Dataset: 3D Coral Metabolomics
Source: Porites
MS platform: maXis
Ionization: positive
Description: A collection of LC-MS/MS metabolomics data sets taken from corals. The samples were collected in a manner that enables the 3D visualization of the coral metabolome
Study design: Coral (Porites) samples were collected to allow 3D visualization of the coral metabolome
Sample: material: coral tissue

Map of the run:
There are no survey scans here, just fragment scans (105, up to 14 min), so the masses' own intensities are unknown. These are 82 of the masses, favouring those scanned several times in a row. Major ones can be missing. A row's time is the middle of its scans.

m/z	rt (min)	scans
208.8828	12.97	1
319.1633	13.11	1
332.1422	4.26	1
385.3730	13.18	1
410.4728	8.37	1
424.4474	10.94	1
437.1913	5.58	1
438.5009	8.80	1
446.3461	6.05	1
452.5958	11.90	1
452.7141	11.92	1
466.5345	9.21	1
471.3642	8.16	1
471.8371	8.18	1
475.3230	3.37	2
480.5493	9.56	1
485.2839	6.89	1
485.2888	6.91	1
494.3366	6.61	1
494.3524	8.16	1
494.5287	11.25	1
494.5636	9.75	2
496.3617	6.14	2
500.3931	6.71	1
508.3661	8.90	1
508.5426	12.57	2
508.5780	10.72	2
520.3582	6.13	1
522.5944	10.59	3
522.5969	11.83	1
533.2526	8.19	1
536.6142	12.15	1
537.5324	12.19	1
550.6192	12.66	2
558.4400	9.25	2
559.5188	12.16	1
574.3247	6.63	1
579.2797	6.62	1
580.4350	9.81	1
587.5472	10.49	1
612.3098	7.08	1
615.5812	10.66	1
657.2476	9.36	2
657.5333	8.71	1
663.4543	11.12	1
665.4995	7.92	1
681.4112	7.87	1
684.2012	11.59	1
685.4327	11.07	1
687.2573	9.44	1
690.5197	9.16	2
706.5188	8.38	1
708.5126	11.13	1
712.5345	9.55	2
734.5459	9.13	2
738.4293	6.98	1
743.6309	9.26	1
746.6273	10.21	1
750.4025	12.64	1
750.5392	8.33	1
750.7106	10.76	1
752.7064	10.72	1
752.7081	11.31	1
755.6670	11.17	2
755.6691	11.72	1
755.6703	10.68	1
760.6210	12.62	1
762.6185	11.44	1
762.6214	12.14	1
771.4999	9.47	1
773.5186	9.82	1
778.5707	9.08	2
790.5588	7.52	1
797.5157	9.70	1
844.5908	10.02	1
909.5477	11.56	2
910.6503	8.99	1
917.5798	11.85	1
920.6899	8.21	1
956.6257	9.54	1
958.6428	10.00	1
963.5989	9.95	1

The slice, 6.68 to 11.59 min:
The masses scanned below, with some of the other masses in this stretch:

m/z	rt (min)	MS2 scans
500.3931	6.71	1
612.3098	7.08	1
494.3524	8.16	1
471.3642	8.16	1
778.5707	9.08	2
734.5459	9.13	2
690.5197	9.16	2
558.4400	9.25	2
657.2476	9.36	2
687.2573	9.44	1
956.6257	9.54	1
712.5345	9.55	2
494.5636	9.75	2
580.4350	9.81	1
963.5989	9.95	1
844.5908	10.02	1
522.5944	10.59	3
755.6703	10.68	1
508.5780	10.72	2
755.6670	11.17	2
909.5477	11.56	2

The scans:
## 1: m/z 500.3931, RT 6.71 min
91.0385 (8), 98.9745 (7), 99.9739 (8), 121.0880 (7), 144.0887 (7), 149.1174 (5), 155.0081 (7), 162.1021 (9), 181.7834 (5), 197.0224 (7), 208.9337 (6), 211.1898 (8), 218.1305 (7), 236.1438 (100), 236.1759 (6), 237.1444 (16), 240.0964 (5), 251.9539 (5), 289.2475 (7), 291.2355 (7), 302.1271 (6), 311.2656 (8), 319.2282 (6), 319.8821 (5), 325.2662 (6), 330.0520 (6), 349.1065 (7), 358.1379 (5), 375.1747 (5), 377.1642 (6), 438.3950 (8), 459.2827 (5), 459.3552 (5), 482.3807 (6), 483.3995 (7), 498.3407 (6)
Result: Ion formula probably C28H54NO6+.
Assigned peaks:
- 482.3807 C28H52NO5+
- 438.3950 C27H52NO3+
- 236.1438 C17H18N+
- 149.1174 C7H17O3+
- 91.0385 C3H7O3+

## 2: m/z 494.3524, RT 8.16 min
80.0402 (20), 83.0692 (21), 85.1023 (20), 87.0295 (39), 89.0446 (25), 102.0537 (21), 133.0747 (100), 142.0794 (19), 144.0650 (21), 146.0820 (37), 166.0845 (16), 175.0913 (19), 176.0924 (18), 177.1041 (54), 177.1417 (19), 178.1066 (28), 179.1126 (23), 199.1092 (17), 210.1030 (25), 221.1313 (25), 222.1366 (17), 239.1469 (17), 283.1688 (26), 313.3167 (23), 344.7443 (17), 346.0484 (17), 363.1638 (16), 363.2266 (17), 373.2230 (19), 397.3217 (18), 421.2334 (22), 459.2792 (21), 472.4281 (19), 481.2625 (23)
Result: Low-mass fragments fit 102.0537 C4H8NO2+, 85.1023 C6H13+. Formula: undetermined. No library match.

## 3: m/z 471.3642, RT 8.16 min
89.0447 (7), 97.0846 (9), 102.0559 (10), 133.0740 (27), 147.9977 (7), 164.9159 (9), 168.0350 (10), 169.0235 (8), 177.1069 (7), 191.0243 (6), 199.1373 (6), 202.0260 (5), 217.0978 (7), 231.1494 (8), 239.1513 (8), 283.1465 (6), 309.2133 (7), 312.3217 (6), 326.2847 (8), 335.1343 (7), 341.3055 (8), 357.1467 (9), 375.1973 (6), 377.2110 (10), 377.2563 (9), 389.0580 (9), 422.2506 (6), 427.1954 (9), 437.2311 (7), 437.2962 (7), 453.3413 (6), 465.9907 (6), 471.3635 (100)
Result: Low-mass fragments fit 169.0235 C6H5N2O4+, 102.0559 C4H8NO2+. Formula: undetermined. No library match.

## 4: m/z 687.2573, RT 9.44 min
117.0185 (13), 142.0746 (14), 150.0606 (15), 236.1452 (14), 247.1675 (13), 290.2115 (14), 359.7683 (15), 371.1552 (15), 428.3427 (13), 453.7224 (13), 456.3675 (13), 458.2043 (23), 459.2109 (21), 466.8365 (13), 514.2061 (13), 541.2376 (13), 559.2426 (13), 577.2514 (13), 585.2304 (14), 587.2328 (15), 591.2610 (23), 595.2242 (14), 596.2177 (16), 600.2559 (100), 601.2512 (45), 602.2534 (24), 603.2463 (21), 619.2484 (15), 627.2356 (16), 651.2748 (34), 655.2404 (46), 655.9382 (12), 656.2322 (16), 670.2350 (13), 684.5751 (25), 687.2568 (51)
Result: Precursor loses NH3 to 670.2350, C2H4O2 to 627.2356. Formula: undetermined. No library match.

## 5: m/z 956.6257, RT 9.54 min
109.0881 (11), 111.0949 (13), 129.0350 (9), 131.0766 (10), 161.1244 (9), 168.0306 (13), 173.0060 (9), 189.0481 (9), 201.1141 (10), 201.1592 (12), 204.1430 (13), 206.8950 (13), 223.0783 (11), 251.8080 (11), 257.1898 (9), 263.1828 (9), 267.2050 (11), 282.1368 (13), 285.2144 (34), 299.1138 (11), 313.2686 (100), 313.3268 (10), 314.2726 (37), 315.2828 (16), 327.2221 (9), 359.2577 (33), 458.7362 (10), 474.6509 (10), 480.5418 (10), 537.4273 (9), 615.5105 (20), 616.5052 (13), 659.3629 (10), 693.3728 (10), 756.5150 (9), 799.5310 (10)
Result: Ion formula probably C51H91NO13P+.

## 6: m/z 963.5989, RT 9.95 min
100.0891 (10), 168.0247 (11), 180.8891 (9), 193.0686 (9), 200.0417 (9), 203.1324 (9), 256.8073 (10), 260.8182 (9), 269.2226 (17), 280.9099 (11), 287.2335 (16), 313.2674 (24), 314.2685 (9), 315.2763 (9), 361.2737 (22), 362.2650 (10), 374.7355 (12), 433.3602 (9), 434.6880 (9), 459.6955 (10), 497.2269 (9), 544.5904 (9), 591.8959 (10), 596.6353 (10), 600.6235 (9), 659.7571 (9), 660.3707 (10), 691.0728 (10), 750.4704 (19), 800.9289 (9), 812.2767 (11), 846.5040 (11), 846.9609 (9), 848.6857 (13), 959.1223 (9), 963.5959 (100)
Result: Ion formula probably C53H88O13P+.

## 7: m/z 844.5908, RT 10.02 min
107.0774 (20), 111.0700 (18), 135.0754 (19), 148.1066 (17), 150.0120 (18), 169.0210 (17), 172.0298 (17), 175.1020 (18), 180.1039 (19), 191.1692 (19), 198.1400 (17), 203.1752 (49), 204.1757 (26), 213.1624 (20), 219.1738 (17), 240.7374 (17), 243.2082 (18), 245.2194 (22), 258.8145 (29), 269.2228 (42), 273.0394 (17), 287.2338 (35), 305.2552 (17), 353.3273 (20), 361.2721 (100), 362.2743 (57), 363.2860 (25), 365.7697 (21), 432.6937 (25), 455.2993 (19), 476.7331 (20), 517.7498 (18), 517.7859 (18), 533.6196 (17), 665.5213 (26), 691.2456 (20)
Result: Level 4: C49H82NO10+.
Assigned peaks:
- 665.5213 C36H73O10+
- 455.2993 C25H43O7+
- 361.2721 C23H37O3+
- 273.0394 C14H9O6+
- 219.1738 C15H23O+
- 213.1624 C16H21+
- 204.1757 C14H22N+

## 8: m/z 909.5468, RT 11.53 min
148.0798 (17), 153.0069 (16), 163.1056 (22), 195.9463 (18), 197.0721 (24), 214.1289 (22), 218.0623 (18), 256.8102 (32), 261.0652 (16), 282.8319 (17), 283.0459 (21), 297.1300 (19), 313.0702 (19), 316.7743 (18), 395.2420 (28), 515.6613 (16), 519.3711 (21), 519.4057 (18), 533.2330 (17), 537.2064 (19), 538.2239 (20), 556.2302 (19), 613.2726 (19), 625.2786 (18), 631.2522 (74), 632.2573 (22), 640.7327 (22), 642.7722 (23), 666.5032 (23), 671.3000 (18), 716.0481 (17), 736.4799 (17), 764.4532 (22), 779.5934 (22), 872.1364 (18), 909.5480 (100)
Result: Ion formula probably C55H74N4NaO6+. This ion alone may not settle the call.
Assigned peaks:
- 909.5480 C55H74N4NaO6+ (precursor)
- 625.2786 C37H38N4NaO4+
- 613.2726 C39H37N2O5+
- 197.0721 C12H9N2O+

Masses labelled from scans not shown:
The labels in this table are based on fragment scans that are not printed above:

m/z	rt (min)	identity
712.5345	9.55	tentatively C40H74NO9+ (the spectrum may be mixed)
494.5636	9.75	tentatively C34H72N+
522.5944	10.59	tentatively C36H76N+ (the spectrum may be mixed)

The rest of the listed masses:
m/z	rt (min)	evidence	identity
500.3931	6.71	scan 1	tentatively C28H54NO6+
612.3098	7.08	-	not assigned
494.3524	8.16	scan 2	not assigned
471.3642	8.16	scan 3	not assigned
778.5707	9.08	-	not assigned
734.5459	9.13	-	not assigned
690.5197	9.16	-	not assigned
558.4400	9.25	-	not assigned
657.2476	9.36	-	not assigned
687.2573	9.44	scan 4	not assigned
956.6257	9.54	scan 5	tentatively C51H91NO13P+
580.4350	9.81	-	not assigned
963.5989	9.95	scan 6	tentatively C53H88O13P+
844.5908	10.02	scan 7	C49H82NO10+
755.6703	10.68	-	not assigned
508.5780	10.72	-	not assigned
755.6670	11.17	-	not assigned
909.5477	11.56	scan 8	tentatively C55H74N4NaO6+